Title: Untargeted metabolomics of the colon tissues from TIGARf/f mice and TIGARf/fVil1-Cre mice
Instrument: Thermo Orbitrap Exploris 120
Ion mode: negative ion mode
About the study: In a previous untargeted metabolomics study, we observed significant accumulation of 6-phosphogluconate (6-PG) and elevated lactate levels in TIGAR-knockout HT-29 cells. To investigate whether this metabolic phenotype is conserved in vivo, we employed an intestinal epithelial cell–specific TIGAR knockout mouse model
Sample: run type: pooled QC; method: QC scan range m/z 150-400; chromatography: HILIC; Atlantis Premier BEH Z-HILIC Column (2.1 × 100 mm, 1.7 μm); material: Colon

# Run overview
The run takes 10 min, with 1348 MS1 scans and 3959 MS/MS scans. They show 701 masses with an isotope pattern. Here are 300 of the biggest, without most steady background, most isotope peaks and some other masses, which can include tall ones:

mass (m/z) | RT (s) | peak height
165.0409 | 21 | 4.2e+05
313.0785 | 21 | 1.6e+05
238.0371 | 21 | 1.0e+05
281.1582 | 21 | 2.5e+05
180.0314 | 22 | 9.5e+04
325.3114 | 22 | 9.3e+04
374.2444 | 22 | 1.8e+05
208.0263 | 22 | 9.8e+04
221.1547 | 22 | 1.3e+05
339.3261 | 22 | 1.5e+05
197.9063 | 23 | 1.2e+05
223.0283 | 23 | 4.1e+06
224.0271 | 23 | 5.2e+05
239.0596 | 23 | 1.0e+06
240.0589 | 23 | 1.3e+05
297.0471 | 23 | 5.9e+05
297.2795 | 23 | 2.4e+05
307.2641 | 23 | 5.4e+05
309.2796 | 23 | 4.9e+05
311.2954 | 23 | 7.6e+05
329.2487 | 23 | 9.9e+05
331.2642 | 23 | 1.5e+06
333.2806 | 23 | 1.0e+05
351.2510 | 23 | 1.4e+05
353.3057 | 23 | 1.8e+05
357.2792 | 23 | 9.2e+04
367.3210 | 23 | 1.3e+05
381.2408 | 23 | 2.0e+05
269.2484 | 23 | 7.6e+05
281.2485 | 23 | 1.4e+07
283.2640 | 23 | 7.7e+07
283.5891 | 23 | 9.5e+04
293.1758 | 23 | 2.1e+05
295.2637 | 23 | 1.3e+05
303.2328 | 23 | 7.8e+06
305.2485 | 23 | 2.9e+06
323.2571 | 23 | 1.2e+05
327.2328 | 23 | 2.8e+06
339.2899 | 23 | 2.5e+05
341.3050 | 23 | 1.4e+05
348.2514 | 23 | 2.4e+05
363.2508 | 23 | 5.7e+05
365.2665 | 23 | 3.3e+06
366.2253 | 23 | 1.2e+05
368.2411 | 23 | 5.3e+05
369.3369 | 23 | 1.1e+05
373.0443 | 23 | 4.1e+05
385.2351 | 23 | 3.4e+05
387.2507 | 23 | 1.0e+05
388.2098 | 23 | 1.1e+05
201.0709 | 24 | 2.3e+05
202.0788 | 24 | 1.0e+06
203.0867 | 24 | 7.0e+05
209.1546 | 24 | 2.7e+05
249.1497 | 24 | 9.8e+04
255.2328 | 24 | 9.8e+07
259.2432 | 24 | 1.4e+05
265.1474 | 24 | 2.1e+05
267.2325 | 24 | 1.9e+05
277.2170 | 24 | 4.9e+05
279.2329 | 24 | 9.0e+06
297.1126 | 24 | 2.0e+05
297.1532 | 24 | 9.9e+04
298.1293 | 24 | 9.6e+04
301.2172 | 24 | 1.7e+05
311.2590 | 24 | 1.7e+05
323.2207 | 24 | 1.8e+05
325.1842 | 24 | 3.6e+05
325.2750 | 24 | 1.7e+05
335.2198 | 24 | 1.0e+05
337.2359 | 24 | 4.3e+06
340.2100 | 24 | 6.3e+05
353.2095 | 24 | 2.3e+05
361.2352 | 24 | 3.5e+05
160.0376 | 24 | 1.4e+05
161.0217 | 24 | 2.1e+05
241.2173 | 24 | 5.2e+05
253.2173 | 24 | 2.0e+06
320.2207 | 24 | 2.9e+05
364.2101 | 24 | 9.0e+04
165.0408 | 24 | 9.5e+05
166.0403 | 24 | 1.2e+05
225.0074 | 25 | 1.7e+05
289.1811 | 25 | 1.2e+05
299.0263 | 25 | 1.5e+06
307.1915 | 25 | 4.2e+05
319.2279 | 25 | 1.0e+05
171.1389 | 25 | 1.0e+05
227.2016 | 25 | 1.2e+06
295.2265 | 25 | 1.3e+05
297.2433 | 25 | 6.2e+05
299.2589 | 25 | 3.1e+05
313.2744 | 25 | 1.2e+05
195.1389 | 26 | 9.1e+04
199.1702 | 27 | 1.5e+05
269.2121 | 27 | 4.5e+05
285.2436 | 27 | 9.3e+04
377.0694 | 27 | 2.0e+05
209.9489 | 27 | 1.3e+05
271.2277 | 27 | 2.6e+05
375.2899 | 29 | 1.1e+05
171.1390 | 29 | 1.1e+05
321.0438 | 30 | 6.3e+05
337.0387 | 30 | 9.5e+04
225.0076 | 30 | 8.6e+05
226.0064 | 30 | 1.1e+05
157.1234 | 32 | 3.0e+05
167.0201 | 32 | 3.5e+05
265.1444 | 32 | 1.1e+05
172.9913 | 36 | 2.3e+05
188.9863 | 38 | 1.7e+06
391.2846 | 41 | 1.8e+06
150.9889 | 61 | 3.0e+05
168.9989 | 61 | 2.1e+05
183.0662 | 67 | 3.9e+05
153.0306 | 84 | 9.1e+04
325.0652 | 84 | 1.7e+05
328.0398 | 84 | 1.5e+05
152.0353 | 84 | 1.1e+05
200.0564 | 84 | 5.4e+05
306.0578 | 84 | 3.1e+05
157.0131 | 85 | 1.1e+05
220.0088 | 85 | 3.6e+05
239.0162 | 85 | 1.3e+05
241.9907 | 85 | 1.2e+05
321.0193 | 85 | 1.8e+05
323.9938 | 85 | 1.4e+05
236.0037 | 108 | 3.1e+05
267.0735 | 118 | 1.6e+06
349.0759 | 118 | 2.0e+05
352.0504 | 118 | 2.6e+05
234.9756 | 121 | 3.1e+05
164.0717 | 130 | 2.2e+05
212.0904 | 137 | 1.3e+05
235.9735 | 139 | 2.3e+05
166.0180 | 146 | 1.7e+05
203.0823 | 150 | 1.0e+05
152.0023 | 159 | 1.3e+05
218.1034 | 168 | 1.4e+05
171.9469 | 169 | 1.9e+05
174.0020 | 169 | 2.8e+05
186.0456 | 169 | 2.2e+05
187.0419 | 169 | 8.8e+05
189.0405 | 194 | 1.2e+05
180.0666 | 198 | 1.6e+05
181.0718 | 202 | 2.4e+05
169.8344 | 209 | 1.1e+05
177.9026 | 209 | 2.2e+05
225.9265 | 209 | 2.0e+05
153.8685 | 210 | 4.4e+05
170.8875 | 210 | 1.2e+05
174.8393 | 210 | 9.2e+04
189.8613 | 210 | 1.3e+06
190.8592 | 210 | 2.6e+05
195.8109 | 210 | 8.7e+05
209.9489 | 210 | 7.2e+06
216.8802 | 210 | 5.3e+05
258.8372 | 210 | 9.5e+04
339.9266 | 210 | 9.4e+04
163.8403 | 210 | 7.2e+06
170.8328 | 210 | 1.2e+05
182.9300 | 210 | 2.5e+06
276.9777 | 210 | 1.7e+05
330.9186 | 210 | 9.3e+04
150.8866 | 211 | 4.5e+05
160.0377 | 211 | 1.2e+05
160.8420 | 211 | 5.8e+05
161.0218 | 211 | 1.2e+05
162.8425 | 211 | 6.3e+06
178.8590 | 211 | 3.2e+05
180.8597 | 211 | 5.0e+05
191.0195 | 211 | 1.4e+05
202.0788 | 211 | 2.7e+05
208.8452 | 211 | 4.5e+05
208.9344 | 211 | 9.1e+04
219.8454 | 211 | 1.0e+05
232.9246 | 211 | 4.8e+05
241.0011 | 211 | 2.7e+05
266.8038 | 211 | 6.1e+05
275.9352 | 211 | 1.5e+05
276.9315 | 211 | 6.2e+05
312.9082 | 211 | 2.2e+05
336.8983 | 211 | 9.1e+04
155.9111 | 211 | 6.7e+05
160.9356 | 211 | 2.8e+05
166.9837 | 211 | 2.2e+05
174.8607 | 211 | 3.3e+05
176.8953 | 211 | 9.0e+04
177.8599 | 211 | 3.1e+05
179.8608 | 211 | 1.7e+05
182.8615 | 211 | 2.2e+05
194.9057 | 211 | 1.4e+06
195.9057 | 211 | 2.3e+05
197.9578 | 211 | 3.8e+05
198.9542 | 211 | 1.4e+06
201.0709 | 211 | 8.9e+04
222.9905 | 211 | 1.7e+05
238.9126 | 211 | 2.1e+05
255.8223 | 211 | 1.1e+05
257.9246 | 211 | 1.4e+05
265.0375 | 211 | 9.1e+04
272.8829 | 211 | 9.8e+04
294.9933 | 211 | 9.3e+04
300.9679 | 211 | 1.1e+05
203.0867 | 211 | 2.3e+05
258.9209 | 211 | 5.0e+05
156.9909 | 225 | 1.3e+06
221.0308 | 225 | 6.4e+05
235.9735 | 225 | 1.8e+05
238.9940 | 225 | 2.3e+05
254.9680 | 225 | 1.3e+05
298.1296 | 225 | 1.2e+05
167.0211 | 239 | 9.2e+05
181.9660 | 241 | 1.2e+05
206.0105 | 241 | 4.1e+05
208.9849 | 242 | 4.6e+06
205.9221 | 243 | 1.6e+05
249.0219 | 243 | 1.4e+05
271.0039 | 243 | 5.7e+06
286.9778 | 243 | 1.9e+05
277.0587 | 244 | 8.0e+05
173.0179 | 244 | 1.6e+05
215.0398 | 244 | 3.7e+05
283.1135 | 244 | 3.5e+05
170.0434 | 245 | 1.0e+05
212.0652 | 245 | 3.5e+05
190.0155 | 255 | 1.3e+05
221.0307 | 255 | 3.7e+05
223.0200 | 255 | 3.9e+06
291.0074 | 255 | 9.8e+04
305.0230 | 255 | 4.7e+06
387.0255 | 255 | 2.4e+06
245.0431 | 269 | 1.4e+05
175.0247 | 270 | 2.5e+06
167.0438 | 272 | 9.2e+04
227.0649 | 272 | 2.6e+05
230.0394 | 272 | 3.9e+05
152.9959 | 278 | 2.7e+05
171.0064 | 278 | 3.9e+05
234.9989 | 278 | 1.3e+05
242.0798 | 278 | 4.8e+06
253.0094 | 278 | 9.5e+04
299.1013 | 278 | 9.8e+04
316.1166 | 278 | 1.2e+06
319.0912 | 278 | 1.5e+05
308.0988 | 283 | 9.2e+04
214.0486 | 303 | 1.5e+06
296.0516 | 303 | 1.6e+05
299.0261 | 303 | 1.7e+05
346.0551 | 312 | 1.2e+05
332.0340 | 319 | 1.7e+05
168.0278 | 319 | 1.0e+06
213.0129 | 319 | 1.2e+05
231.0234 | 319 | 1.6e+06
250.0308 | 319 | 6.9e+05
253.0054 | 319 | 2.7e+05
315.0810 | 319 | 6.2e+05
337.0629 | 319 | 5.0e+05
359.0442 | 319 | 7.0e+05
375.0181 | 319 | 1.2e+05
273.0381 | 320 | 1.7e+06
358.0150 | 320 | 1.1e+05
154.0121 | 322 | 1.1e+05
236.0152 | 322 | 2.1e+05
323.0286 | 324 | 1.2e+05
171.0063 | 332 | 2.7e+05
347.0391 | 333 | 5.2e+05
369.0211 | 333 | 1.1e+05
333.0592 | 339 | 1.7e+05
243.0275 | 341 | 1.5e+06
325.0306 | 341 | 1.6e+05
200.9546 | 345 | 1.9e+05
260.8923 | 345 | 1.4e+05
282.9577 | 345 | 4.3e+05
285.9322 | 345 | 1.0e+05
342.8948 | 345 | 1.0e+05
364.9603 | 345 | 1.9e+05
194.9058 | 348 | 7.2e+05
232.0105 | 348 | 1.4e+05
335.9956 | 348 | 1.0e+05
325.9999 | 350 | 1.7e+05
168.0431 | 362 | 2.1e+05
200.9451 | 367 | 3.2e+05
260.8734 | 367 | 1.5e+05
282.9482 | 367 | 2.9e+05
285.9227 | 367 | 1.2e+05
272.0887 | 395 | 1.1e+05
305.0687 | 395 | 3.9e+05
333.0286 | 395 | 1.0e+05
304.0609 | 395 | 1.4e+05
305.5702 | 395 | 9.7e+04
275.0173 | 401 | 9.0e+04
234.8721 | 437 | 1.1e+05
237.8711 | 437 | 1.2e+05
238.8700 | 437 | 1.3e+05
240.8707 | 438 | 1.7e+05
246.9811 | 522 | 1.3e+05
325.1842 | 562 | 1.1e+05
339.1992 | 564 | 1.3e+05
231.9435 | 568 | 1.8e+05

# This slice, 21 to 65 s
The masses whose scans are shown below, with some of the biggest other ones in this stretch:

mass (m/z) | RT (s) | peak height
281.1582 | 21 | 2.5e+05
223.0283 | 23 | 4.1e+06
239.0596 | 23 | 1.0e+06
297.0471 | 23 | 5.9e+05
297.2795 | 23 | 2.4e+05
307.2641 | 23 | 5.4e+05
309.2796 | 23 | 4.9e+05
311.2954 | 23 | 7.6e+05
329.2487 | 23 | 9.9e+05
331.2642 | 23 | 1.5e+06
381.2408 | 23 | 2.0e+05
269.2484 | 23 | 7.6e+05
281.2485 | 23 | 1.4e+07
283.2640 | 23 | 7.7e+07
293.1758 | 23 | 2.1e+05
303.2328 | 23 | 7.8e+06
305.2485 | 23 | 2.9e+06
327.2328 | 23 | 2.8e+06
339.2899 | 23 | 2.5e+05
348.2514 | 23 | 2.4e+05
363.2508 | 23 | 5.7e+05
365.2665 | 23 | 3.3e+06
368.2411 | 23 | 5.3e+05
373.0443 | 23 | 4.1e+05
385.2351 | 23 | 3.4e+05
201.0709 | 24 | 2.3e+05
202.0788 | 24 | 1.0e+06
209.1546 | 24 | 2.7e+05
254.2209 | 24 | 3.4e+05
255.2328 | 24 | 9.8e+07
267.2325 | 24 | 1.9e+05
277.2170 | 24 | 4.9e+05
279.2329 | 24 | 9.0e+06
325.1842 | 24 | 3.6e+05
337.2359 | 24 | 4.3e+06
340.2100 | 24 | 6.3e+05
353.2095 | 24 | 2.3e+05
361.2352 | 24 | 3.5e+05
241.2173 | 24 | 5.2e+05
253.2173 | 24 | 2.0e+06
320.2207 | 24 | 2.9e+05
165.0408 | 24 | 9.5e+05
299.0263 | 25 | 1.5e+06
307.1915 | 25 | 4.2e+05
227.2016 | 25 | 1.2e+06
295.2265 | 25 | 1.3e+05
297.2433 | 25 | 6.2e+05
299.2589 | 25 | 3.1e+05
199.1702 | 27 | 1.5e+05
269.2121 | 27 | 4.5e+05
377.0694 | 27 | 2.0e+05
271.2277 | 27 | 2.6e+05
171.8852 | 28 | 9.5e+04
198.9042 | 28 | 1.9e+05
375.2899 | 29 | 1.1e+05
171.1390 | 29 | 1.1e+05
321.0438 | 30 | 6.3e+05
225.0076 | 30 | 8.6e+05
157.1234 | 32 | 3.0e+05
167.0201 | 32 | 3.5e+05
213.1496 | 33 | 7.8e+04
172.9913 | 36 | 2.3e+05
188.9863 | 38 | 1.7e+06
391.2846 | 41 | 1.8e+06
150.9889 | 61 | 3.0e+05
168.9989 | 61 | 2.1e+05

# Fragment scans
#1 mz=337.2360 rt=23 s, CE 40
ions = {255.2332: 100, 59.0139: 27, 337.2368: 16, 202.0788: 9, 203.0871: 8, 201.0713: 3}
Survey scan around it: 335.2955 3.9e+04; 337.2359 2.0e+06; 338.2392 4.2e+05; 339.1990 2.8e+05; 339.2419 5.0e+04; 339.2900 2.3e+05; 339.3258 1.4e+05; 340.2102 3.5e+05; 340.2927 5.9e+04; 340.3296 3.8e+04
Best ion formula, uncertain: C18H34NaO4-. This ion alone may not settle the call. (p = 0.69).
Annotated peaks: m/z 59.0139 C2H3O2-; m/z 255.2332 C16H31O2- (loss of C2H3NaO2); m/z 337.2368 C18H34NaO4- (precursor)

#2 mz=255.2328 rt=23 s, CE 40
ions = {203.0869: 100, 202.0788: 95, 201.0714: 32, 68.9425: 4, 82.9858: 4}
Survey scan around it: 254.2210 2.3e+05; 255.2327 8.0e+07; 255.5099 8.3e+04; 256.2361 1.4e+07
C16H31O2-; most likely C16H32O2 as [M-H]-. No structure assigned. Some main peaks are unassigned, so the spectrum may be mixed.

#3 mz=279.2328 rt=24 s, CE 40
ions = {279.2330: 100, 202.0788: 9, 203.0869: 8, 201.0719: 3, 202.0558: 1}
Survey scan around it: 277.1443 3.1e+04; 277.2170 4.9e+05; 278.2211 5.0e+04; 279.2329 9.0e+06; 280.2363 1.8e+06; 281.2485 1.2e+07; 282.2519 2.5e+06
Best ion formula, uncertain: C18H31O2-.

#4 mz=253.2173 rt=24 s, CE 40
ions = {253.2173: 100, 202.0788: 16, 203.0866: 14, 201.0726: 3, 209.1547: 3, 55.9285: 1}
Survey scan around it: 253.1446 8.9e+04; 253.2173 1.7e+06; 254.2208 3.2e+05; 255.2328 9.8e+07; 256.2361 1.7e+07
C16H29O2-; most likely C16H30O2 as [M-H]-. No structure assigned.

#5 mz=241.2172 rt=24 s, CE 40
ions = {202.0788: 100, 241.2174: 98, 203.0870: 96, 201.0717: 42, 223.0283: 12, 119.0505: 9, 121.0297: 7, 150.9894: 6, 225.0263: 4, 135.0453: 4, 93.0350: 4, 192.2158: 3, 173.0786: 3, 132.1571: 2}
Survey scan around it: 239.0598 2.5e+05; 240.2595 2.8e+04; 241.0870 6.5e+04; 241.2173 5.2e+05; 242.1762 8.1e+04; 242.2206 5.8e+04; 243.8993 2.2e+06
Composition C15H29O2-; not identified further. Some main peaks are unassigned, so the spectrum may be mixed.

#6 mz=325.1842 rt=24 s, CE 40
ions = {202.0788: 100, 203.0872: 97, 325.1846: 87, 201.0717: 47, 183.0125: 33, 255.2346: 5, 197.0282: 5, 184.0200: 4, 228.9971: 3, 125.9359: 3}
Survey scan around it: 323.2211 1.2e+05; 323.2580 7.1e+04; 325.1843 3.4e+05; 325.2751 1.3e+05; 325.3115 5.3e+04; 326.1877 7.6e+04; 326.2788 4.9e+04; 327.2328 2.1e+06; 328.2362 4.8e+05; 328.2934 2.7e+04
Best ion formula, uncertain: C18H29O3S-. This spectrum alone may not be enough to confirm it. Some main peaks are unassigned, so the spectrum may be mixed.

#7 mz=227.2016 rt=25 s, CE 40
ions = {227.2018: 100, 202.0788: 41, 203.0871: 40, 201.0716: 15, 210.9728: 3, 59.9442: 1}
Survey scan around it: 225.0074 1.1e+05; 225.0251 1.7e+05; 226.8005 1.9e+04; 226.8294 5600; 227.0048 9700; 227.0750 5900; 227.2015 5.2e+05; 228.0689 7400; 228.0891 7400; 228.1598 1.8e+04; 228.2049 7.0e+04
Composition C14H27O2-; not identified further.

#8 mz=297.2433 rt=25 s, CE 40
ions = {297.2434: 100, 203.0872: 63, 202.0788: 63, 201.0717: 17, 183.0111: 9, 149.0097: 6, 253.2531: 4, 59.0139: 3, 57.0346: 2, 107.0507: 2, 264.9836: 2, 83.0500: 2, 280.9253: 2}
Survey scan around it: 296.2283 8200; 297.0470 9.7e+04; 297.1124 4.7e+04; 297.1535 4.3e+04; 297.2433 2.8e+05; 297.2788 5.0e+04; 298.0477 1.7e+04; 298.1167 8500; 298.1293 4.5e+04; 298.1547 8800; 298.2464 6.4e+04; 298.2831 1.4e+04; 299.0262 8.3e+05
C18H33O3-; most likely C18H34O3 as [M-H]-. No structure assigned. Some main peaks are unassigned, so the spectrum may be mixed.

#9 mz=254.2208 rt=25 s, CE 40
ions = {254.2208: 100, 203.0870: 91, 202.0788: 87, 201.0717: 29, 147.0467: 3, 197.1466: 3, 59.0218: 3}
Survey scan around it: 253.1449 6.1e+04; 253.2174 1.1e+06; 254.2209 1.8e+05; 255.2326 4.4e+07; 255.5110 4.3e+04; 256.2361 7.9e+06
Best ion formula, uncertain: C16H29O2-. The selected precursor is its M+1 isotope peak.

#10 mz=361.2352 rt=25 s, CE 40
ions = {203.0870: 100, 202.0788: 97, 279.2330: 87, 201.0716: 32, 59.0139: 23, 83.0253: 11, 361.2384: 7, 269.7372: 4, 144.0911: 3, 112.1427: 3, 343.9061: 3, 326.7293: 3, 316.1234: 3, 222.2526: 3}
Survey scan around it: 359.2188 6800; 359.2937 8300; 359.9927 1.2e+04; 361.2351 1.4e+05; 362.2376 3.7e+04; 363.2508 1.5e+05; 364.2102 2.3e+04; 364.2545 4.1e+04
No formula scored well. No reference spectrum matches.

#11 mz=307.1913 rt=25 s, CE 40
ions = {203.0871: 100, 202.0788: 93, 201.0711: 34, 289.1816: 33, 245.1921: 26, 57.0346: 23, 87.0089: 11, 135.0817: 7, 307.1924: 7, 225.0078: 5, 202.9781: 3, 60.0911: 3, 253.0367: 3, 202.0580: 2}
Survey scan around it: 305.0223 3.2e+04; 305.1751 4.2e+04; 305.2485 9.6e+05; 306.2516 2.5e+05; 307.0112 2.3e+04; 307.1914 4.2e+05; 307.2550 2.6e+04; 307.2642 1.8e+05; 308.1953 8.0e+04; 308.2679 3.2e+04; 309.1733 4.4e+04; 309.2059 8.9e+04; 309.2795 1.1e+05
Best ion formula, uncertain: C18H27O4-. Some main peaks are unassigned, so the spectrum may be mixed.

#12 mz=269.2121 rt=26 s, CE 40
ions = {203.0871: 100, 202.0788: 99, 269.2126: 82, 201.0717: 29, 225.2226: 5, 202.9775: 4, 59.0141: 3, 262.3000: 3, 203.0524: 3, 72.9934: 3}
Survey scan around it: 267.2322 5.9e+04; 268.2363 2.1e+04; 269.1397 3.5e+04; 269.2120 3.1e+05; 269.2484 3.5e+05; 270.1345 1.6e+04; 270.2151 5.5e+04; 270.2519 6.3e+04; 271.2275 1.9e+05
Best ion formula, uncertain: C16H29O3-. This spectrum alone may not be enough to confirm it. Some main peaks are unassigned, so the spectrum may be mixed. The spectrum may be mixed.

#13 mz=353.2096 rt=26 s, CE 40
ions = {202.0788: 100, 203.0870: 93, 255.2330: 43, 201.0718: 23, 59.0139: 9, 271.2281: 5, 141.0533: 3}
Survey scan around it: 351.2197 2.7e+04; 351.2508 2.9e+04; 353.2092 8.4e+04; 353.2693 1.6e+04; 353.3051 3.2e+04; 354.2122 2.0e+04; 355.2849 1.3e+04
Mass differences fit H3PO4 to 255.2330. No formula scored well. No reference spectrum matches.

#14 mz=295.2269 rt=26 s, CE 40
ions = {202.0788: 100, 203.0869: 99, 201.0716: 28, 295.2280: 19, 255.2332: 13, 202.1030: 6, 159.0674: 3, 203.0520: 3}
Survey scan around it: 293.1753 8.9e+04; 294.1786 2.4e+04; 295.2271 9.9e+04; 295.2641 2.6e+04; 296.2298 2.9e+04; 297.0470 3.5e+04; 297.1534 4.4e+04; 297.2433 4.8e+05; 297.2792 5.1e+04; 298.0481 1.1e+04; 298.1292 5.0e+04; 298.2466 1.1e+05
Best ion formula, uncertain: C18H31O3-. This ion alone may not settle the call. Some main peaks are unassigned, so the spectrum may be mixed.

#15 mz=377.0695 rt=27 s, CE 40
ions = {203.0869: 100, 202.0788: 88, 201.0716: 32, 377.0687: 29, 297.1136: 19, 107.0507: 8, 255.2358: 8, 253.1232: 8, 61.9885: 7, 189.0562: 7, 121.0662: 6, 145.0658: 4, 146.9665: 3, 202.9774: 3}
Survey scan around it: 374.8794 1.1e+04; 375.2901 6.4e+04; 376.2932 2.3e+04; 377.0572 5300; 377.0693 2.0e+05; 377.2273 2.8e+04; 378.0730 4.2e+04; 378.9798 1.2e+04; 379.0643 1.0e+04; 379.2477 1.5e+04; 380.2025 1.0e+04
Mass differences fit SO3 to 297.1136. Candidate ion formulas, none certain: C18H17O7S- 0.89. Top candidate: [M-H]- of C18H18O7S. Assuming C18H17O7S-: fragment formulas: 297.1136 C18H17O4-, 253.1232 C17H17O2-, 189.0562 C11H9O3-, 121.0662 C8H9O-, 107.0507 C7H7O-. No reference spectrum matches.

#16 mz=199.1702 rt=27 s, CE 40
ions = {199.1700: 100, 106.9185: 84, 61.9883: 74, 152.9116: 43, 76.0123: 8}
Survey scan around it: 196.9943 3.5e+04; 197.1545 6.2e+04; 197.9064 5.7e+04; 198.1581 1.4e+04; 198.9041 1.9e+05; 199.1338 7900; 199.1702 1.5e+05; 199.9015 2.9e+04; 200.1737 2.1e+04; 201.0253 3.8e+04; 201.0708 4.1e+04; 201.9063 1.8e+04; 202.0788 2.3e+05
Best ion formula, uncertain: C12H23O2-. Some main peaks are unassigned, so the spectrum may be mixed. The spectrum may be mixed.

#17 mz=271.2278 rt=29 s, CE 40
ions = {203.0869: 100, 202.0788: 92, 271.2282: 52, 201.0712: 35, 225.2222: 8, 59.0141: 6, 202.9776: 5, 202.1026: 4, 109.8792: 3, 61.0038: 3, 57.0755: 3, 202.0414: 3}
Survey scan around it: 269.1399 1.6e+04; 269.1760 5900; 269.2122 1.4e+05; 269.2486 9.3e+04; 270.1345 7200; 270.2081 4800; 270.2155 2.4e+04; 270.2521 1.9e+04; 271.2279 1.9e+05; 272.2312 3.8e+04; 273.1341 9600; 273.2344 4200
Best ion formula, uncertain: C16H31O3-. Some main peaks are unassigned, so the spectrum may be mixed.

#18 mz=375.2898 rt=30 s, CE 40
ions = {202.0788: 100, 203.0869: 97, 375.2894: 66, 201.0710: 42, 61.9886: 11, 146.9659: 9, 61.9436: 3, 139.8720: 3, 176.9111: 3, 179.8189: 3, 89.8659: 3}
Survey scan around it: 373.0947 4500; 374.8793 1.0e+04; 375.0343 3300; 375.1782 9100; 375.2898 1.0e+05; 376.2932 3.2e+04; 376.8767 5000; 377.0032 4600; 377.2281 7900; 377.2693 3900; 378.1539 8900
Candidate ion formulas, none certain: C24H39O3- 0.77. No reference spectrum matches.

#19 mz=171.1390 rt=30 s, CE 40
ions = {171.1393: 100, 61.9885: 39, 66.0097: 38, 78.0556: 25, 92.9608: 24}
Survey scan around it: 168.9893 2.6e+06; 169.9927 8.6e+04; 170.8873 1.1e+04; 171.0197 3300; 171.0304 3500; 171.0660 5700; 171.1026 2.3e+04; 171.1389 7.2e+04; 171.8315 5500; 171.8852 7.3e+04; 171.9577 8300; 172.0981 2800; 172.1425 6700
Composition C10H19O2-; not identified further.

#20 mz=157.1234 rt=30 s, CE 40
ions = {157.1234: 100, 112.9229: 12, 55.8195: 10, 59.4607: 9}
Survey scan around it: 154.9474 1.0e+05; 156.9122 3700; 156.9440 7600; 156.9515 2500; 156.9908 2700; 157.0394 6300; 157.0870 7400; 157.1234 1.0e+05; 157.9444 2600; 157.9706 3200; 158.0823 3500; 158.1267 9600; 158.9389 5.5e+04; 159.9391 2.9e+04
Composition C9H17O2-; not identified further. This scan alone may not settle the call.

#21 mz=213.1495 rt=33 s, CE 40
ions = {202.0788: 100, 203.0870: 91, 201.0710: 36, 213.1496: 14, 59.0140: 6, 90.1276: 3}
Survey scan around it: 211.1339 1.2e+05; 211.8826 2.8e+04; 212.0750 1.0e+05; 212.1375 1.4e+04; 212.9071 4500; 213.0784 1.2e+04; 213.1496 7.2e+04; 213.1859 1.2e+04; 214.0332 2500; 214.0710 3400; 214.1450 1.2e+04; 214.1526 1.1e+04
Best ion formula, uncertain: C12H21O3-. Some main peaks are unassigned, so the spectrum may be mixed.

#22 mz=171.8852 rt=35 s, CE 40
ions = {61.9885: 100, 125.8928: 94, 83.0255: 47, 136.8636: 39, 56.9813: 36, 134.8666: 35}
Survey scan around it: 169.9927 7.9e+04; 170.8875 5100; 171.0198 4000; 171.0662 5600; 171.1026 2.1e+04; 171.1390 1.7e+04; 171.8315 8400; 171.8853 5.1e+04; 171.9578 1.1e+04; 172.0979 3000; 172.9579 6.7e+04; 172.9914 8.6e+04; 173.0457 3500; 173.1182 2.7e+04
Reads as inorganic or metal-containing ion. (p = 0.80)

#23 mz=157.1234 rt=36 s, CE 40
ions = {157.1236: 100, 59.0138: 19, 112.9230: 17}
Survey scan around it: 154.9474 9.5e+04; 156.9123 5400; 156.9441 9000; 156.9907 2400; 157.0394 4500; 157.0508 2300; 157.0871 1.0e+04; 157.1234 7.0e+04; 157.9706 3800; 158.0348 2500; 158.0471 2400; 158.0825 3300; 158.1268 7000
C9H17O2-; most likely C9H18O2 as [M-H]-. No structure assigned. (p = 0.98).
Annotated peaks: m/z 59.0138 C2H3O2- (loss of C7H14); m/z 157.1236 C9H17O2- (precursor)
Structure candidates for C9H18O2 [M-H]-, most likely first: 3-ethyl-3,4-dimethylpentanoic acid, CCC(C)(CC(=O)O)C(C)C, p=0.04; 3,5,5-trimethyl-hexanoic acid, CC(CC(=O)O)CC(C)(C)C, p=0.04; Heptyl acetate, CCCCCCCOC(C)=O, p=0.04; something else, p=0.88

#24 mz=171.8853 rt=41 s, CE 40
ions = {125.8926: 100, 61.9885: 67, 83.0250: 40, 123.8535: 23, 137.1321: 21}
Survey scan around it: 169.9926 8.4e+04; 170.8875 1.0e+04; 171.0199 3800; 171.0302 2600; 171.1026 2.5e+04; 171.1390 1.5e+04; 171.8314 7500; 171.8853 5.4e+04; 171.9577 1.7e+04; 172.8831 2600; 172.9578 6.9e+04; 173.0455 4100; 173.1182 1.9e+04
Reads as inorganic or metal-containing ion. This scan alone may not settle the call. (p = 0.78)

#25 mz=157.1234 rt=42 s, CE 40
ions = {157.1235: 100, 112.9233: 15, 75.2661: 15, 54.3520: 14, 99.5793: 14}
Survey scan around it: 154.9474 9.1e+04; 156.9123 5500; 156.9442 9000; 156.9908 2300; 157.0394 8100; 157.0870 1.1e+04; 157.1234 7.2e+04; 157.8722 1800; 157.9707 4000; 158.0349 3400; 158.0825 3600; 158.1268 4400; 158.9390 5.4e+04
Composition C9H17O2-; not identified further. This scan alone may not settle the call.

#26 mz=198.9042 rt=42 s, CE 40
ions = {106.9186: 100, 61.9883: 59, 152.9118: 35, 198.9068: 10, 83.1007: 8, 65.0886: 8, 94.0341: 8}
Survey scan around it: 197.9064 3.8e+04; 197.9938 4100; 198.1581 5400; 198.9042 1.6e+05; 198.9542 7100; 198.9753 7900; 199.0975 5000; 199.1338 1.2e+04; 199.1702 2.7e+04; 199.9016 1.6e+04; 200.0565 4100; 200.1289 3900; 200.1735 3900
Reads as inorganic or metal-containing ion. (p = 0.80)

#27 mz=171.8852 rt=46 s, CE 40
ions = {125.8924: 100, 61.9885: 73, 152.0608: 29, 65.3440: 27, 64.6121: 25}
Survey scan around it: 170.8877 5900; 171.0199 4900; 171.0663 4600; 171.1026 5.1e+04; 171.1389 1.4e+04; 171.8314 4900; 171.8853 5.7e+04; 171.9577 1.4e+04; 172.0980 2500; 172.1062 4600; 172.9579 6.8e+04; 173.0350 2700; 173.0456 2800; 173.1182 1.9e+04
Reads as inorganic or metal-containing ion. This scan alone may not settle the call. (p = 0.78)

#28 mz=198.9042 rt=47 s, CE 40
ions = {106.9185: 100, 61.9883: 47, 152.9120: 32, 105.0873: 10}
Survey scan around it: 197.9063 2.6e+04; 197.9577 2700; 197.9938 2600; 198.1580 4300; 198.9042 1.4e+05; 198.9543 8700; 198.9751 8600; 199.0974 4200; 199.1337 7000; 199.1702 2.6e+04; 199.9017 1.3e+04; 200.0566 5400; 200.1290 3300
Reads as inorganic or metal-containing ion. (p = 0.80)

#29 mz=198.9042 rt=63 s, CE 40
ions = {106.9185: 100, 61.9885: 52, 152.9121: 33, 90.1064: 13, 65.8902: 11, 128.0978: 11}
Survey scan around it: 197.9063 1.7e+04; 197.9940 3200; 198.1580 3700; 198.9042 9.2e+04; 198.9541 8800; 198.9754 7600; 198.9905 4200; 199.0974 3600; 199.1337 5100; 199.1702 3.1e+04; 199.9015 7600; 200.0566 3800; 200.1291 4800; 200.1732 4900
Reads as inorganic or metal-containing ion. (p = 0.80)

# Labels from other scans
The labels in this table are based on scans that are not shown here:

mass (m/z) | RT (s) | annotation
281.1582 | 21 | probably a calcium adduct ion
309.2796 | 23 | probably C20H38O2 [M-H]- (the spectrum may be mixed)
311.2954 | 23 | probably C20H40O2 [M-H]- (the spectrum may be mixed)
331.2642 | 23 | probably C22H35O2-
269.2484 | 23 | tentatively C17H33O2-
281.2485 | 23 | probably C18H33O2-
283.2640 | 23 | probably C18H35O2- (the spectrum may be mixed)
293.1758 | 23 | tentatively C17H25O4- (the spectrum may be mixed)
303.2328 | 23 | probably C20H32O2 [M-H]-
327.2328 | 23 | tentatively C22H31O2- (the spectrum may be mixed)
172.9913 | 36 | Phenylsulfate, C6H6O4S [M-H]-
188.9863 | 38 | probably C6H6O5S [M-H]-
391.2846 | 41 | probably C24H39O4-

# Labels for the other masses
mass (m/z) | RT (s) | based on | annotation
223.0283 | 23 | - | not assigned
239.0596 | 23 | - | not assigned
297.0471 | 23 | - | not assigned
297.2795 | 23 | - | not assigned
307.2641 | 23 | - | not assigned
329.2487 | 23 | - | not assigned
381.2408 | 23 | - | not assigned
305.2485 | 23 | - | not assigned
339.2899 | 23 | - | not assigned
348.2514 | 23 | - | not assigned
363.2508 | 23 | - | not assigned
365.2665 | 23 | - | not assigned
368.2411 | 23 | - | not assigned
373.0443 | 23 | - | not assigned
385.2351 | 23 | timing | probably [M-H+CH3COONa]- of the molecule that gives 303.2328 (C20H32O2)
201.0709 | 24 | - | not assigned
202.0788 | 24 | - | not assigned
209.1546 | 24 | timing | probably an in-source fragment of the molecule that gives 253.2173 (C16H30O2)
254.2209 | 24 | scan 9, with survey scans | probably an isotope peak of 253.2173
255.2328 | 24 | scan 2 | probably C16H32O2 [M-H]- (the spectrum may be mixed)
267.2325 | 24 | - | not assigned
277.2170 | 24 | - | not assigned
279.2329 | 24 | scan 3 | tentatively C18H31O2-
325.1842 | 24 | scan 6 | tentatively C18H29O3S- (the spectrum may be mixed)
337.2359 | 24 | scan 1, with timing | probably [M-H+CH3COONa]- of the molecule that gives 255.2328 (C16H32O2)
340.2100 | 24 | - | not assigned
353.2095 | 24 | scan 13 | not assigned
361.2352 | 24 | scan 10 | not assigned
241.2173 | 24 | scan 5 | probably C15H29O2- (the spectrum may be mixed)
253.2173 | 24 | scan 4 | probably C16H30O2 [M-H]-
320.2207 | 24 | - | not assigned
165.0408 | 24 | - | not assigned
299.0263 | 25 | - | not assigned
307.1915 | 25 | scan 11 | tentatively C18H27O4- (the spectrum may be mixed)
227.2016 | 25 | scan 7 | probably C14H27O2-
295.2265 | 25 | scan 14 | tentatively C18H31O3- (the spectrum may be mixed)
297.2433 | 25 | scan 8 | probably C18H34O3 [M-H]- (the spectrum may be mixed)
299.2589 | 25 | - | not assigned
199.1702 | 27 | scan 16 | tentatively C12H23O2- (the spectrum may be mixed)
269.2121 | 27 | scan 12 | tentatively C16H29O3- (the spectrum may be mixed)
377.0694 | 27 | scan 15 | not assigned
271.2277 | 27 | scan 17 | tentatively C16H31O3- (the spectrum may be mixed)
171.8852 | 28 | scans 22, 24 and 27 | probably an inorganic or metal-containing ion
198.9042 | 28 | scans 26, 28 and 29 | probably an inorganic or metal-containing ion
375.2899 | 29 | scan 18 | not assigned
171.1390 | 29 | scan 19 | probably C10H19O2-
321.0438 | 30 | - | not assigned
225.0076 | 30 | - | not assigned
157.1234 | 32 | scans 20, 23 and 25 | probably C9H18O2 [M-H]-
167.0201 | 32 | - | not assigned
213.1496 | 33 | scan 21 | tentatively C12H21O3- (the spectrum may be mixed)
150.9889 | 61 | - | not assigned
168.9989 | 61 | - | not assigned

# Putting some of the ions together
- At 23 s, 2 masses probably come from one molecule, C20H32O2: 303.2328 [M-H]- and 385.2351 [M-H+CH3COONa]-.
- At 24 s, 2 masses probably come from one molecule, C16H32O2: 255.2328 [M-H]- and 337.2359 [M-H+CH3COONa]-.
- At 24 s, 2 masses probably come from one molecule, C16H30O2: 253.2173 [M-H]- and 209.1546 fragment.